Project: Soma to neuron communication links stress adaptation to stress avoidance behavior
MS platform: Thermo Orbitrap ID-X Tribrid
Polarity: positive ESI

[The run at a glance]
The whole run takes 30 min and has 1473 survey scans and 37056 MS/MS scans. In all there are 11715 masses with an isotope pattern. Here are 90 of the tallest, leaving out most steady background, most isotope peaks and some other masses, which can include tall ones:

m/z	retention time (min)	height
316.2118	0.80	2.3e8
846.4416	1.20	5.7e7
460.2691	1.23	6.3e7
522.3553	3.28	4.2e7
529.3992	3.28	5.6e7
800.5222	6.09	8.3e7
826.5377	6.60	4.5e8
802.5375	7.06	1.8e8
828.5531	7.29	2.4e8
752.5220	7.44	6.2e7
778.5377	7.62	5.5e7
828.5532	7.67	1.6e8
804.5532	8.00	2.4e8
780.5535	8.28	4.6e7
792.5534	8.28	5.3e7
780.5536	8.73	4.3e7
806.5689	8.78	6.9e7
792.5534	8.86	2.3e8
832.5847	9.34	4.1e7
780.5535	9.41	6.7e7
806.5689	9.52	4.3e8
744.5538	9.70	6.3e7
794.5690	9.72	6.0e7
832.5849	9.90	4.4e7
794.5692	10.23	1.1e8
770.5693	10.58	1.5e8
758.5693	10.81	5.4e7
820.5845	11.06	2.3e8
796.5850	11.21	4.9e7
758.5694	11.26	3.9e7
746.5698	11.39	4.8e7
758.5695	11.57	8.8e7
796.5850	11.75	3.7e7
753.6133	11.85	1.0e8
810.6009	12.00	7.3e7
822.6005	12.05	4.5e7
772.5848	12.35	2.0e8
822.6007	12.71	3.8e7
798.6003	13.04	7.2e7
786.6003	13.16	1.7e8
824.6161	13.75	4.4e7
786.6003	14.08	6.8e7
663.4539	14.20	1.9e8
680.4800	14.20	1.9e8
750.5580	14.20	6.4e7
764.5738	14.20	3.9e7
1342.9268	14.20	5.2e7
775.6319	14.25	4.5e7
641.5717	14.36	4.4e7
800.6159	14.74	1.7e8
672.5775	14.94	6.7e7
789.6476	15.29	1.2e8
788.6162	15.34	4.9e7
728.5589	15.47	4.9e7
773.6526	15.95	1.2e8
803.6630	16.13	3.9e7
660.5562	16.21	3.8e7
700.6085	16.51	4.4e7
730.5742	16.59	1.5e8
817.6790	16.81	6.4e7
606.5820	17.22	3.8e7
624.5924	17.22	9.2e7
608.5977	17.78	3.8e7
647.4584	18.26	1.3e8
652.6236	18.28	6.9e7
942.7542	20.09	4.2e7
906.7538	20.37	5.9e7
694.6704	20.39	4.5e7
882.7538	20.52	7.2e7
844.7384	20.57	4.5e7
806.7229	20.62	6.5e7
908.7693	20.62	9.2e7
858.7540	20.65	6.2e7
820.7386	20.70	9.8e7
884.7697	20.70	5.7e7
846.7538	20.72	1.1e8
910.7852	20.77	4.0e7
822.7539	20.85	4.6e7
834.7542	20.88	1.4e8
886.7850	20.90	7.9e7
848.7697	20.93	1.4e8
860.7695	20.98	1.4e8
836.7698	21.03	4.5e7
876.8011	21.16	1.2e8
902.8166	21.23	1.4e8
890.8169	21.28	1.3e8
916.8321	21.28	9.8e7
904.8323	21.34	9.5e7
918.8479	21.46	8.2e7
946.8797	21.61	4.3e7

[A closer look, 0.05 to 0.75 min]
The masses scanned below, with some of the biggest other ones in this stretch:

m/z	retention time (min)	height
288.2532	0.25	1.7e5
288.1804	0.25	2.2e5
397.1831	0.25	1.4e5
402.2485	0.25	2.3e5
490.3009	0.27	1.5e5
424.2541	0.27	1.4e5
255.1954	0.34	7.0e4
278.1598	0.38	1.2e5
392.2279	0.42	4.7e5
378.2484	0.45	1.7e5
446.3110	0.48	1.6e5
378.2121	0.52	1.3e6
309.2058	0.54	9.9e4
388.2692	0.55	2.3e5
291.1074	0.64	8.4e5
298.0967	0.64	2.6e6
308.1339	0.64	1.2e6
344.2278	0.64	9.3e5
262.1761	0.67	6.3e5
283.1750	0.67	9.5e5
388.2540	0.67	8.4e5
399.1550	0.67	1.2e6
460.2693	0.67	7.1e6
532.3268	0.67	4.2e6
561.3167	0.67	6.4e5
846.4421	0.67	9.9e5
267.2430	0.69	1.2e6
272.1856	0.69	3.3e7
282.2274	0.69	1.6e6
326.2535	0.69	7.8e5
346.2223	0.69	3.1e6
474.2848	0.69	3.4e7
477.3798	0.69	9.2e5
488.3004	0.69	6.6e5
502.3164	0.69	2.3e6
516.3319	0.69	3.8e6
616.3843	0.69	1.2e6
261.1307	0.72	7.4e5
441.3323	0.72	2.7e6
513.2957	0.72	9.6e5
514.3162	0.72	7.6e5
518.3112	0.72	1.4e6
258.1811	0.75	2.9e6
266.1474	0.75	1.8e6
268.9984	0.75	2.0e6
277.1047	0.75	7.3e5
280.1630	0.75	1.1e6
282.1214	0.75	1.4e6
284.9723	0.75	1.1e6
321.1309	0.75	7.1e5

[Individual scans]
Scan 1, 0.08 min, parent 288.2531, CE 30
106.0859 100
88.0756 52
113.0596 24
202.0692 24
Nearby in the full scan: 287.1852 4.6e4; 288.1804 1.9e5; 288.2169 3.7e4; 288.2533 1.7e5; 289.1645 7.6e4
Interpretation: Tentatively Lauryl diethanolamide, CCCCCCCCCCCC(=O)N(CCO)CCO or a related isomer (C16H33NO3, [M+H]+). Confidence 0.64. The spectrum may be mixed.
Possible structures for C16H33NO3 [M+H]+ (probability):
Lauryl diethanolamide, CCCCCCCCCCCC(=O)N(CCO)CCO 0.32
not listed 0.68
Peak assignments:
88.0756 C4H10NO+
106.0859 C4H12NO2+ loss of C12H22O
113.0596 C6H9O2+

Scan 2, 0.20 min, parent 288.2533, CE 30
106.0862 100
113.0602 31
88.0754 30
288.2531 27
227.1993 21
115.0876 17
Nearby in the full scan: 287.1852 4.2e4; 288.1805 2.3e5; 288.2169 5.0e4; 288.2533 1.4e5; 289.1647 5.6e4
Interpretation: Tentatively Lauryl diethanolamide, CCCCCCCCCCCC(=O)N(CCO)CCO or a related isomer (C16H33NO3, [M+H]+). Confidence 0.64. The spectrum may be mixed.
Possible structures for C16H33NO3 [M+H]+ (probability):
Lauryl diethanolamide, CCCCCCCCCCCC(=O)N(CCO)CCO 0.32
not listed 0.68
Peak assignments:
88.0754 C4H10NO+
106.0862 C4H12NO2+ loss of C12H22O
113.0602 C6H9O2+
227.1993 C14H27O2+ loss of C2H7NO
288.2531 precursor

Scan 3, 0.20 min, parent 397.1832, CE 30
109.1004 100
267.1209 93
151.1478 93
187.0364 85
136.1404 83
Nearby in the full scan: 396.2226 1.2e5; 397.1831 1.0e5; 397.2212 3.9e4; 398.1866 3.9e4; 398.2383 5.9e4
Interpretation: Likely formula C18H30O8 ([M+Na]+, ion C18H30NaO8+). Another ion of the same compound would help confirm this. Confidence 0.91.
Peak assignments:
109.1004 C8H13+
151.1478 C11H19+

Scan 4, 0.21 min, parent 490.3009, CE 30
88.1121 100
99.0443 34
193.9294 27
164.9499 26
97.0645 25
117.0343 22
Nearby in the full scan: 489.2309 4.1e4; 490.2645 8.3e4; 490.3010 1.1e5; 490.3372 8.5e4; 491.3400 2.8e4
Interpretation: Small ions: 99.0443 C5H7O2+, 97.0645 C6H9O+, 88.1121 C5H14N+. The spectrum may be mixed.

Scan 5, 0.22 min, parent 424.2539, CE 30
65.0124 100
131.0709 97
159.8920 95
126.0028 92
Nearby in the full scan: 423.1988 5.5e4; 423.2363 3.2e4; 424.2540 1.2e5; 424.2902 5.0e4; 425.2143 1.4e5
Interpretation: Ion formula probably C19H38NO9+. Another ion of the same compound would help confirm this. Much of the strong signal is not assigned to this ion.

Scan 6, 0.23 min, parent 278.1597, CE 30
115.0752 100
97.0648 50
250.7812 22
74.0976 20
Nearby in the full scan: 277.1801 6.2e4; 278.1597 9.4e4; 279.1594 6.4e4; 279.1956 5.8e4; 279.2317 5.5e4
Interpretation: Ion formula probably C12H24NO6+. Confidence 0.87.
Peak assignments:
97.0648 C6H9O+ loss of C6H15NO5
115.0752 C6H11O2+ loss of C6H13NO4

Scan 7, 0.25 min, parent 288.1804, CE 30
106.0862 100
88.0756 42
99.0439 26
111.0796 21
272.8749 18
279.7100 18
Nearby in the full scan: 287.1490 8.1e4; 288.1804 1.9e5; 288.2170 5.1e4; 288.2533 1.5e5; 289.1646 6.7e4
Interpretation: The ion is C14H26NO5+. Confidence 0.97.
Peak assignments:
88.0756 C4H10NO+
99.0439 C5H7O2+ loss of C9H19NO3
106.0862 C4H12NO2+ loss of C10H14O3
111.0796 C7H11O+ loss of C7H15NO4

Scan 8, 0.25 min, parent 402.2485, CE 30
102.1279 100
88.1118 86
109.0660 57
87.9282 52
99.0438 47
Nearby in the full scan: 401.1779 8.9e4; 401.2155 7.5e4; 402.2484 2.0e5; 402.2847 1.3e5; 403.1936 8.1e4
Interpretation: Ion formula probably C20H36NO7+. Another ion of the same compound would help confirm this. Confidence 0.80. The spectrum may be mixed.
Peak assignments:
88.1118 C5H14N+
99.0438 C5H7O2+
102.1279 C6H16N+

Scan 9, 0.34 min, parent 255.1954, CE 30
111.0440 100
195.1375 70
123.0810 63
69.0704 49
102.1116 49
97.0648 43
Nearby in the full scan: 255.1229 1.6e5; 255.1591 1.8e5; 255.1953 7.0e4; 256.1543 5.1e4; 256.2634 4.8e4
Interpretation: The ion is C15H27O3+. Confidence 0.98.
Peak assignments:
69.0704 C5H9+ loss of C10H18O3
97.0648 C6H9O+ loss of C9H18O2
111.0440 C6H7O2+ loss of C9H20O
123.0810 C8H11O+ loss of C7H16O2
195.1375 C12H19O2+ loss of C3H8O

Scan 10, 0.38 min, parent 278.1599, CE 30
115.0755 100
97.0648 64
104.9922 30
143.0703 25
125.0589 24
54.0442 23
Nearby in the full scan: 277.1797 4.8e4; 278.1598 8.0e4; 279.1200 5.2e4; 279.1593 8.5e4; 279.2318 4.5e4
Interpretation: The ion is C12H24NO6+. Confidence 0.96.
Peak assignments:
97.0648 C6H9O+ loss of C6H15NO5
115.0755 C6H11O2+ loss of C6H13NO4
125.0589 C7H9O2+
143.0703 C7H11O3+ loss of C5H13NO3

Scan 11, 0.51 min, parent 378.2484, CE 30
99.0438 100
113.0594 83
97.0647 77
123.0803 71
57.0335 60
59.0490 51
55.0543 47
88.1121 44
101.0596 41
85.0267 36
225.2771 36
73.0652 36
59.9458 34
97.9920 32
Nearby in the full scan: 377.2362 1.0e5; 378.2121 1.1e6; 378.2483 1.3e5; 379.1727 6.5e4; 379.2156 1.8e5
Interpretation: The ion is C18H36NO7+. Confidence 0.98.
Peak assignments:
55.0543 C4H7+
57.0335 C3H5O+
59.0490 C3H7O+
73.0652 C4H9O+
97.0647 C6H9O+
99.0438 C5H7O2+
101.0596 C5H9O2+
113.0594 C6H9O2+
123.0803 C8H11O+

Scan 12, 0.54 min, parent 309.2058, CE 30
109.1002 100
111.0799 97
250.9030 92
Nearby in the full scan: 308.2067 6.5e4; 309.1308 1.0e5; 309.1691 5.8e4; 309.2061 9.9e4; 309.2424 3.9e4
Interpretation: The ion is C18H29O4+. Confidence 0.92.
Peak assignments:
109.1002 C8H13+
111.0799 C7H11O+ loss of C11H18O3

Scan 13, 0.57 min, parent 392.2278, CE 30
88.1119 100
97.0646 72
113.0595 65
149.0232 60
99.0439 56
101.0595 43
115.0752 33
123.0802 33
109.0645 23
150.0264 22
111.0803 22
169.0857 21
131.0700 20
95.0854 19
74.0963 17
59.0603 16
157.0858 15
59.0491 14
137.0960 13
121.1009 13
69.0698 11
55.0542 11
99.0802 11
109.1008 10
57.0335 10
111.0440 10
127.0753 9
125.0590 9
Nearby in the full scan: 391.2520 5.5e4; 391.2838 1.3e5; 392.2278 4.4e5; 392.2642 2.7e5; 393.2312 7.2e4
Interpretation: The ion is C18H34NO8+. Confidence 0.99.
Peak assignments:
55.0542 C4H7+
57.0335 C3H5O+
59.0491 C3H7O+
69.0698 C5H9+
95.0854 C7H11+
97.0646 C6H9O+
99.0439 C5H7O2+
99.0802 C6H11O+
101.0595 C5H9O2+
109.0645 C7H9O+
109.1008 C8H13+
111.0440 C6H7O2+
111.0803 C7H11O+
113.0595 C6H9O2+
115.0752 C6H11O2+
121.1009 C9H13+
123.0802 C8H11O+
125.0590 C7H9O2+
127.0753 C7H11O2+
131.0700 C6H11O3+
137.0960 C9H13O+
149.0232 C8H5O3+
157.0858 C8H13O3+
169.0857 C9H13O3+

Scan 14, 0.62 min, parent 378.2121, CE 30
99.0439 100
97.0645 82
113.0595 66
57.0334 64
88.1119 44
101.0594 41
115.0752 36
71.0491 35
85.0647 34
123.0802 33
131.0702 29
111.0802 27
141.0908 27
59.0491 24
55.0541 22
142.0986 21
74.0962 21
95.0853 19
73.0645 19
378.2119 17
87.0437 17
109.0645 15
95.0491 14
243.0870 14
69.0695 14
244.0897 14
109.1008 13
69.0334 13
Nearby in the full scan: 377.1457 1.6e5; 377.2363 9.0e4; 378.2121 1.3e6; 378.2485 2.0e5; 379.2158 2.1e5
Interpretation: The ion is C17H32NO8+. Confidence 0.91.
Peak assignments:
55.0541 C4H7+
57.0334 C3H5O+
59.0491 C3H7O+
69.0334 C4H5O+
69.0695 C5H9+
71.0491 C4H7O+
73.0645 C4H9O+
85.0647 C5H9O+
87.0437 C4H7O2+
95.0491 C6H7O+
95.0853 C7H11+
97.0645 C6H9O+
99.0439 C5H7O2+
101.0594 C5H9O2+
109.0645 C7H9O+
109.1008 C8H13+
111.0802 C7H11O+
113.0595 C6H9O2+
115.0752 C6H11O2+
123.0802 C8H11O+
131.0702 C6H11O3+
141.0908 C8H13O2+
378.2119 precursor

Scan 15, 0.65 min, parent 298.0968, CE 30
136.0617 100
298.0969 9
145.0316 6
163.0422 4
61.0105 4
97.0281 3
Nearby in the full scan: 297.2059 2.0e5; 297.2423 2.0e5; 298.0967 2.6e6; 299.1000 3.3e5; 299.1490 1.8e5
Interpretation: [M+H]+, C11H15N5O3S, CSCC1OC(n2cnc3c(N)ncnc32)C(O)C1O, 5'-methylthioadenosine [level 2] A positional isomer or stereoisomer could give the same spectrum.
Peak assignments:
61.0105 C2H5S+
97.0281 C5H5O2+
136.0617 C5H6N5+ protonated adenine
145.0316 C6H9O2S+ loss of C5H7N5O
163.0422 C6H11O3S+ from *C1OC(CSC)C(O)C1O
298.0969 precursor

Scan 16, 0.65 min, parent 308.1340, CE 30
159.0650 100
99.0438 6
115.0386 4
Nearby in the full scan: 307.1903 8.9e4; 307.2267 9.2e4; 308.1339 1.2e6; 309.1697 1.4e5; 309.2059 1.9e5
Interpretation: Likely formula C12H18O8 ([M+NH4]+, ion C12H22NO8+). Confidence 0.99.
Possible structures for C12H18O8 [M+NH4]+ (probability):
2,3-diacetyloxypropyl 2-acetyloxypropanoate, CC(=O)OCC(COC(=O)C(C)OC(C)=O)OC(C)=O 0.11
2-(3-acetyloxypropanoyloxy)ethyl 3-acetyloxypropanoate, CC(=O)OCCC(=O)OCCOC(=O)CCOC(C)=O 0.08
CC(=O)OCC(COC(C)=O)OC(=O)C(C)OC(C)=O (in silico) 0.03
5-(1,3-diacetyloxypropan-2-yloxy)-5-oxopentanoic acid, CC(=O)OCC(COC(C)=O)OC(=O)CCCC(=O)O 0.03
not listed 0.75
Peak assignments:
99.0438 C5H7O2+
159.0650 C7H11O4+ loss of C5H11NO4

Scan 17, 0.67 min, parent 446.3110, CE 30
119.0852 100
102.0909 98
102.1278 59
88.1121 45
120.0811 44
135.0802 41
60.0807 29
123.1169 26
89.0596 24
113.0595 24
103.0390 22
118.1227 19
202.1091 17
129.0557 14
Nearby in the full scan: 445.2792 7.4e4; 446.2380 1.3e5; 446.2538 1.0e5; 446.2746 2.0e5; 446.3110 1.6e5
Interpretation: Candidate ion formulas, none certain: C23H44NO7+ 0.89. Under C23H44NO7+: assigned ions: 135.0802 C9H11O+, 123.1169 C9H15+, 120.0811 C8H10N+, 119.0852 C9H11+, 118.1227 C6H16NO+, 113.0595 C6H9O2+, 103.0390 C4H7O3+, 102.1278 C6H16N+, 102.0909 C5H12NO+, 89.0596 C4H9O2+, 88.1121 C5H14N+, 60.0807 C3H10N+. The spectrum may be mixed.

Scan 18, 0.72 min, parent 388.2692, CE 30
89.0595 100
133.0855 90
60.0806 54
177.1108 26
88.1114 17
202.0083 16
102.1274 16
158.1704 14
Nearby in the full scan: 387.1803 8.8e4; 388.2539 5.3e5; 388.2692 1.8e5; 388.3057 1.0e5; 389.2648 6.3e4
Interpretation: Ion formula probably C20H38NO6+. A better scan would help confirm this. Confidence 0.88. The spectrum may be mixed.
Peak assignments:
60.0806 C3H10N+
88.1114 C5H14N+
89.0595 C4H9O2+
102.1274 C6H16N+
133.0855 C6H13O3+

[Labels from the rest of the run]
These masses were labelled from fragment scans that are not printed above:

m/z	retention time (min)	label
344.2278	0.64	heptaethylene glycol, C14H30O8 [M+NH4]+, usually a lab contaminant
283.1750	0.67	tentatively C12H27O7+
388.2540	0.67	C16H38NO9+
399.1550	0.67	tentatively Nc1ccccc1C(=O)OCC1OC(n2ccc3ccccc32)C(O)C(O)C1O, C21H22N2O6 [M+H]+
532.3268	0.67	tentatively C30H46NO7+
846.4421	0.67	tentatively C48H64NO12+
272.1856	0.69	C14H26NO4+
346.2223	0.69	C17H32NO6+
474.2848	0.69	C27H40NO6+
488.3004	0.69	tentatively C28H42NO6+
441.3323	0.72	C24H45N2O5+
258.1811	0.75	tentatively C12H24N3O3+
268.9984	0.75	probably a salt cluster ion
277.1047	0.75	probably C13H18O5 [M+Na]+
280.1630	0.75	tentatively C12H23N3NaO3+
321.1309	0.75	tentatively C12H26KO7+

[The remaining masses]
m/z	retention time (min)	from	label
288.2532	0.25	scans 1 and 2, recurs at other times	tentatively Lauryl diethanolamide or an isomer, C16H33NO3 [M+H]+ (the spectrum may be mixed), usually a lab contaminant (perhaps background, or a peak's tail)
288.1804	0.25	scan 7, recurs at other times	C14H26NO5+ (perhaps background, or a peak's tail)
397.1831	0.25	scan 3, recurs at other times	probably C18H30O8 [M+Na]+ (perhaps background, or a peak's tail)
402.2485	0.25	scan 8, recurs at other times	tentatively C20H36NO7+ (the spectrum may be mixed) (perhaps background, or a peak's tail)
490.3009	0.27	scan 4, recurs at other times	unknown (perhaps background, or a peak's tail)
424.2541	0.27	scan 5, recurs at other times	tentatively C19H38NO9+ (the spectrum may be mixed) (perhaps background, or a peak's tail)
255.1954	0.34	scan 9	C15H27O3+
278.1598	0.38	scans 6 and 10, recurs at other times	tentatively C12H24NO6+ (perhaps background, or a peak's tail)
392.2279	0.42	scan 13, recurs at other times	C18H34NO8+ (perhaps background, or a peak's tail)
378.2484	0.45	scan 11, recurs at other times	C18H36NO7+ (perhaps background, or a peak's tail)
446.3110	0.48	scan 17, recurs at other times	unknown (perhaps background, or a peak's tail)
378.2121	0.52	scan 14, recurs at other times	C17H32NO8+ (perhaps background, or a peak's tail)
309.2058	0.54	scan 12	C18H29O4+
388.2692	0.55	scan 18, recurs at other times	tentatively C20H38NO6+ (the spectrum may be mixed) (perhaps background, or a peak's tail)
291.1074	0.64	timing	probably [M+H]+ of the molecule that gives 308.1339 (C12H18O8)
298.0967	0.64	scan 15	putatively 5'-methylthioadenosine, C11H15N5O3S [M+H]+
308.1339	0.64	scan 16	probably C12H18O8 [M+NH4]+
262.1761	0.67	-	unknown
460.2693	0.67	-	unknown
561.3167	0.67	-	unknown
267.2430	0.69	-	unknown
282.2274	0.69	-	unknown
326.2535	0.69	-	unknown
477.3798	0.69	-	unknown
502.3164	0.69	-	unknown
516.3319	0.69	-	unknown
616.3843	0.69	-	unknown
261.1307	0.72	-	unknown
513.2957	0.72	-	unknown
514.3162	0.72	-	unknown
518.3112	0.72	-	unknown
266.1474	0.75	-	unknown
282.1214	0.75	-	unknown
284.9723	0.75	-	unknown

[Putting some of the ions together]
- At 0.64 min, 2 masses probably come from one molecule, C12H18O8: 308.1339 [M+NH4]+ and 291.1074 [M+H]+.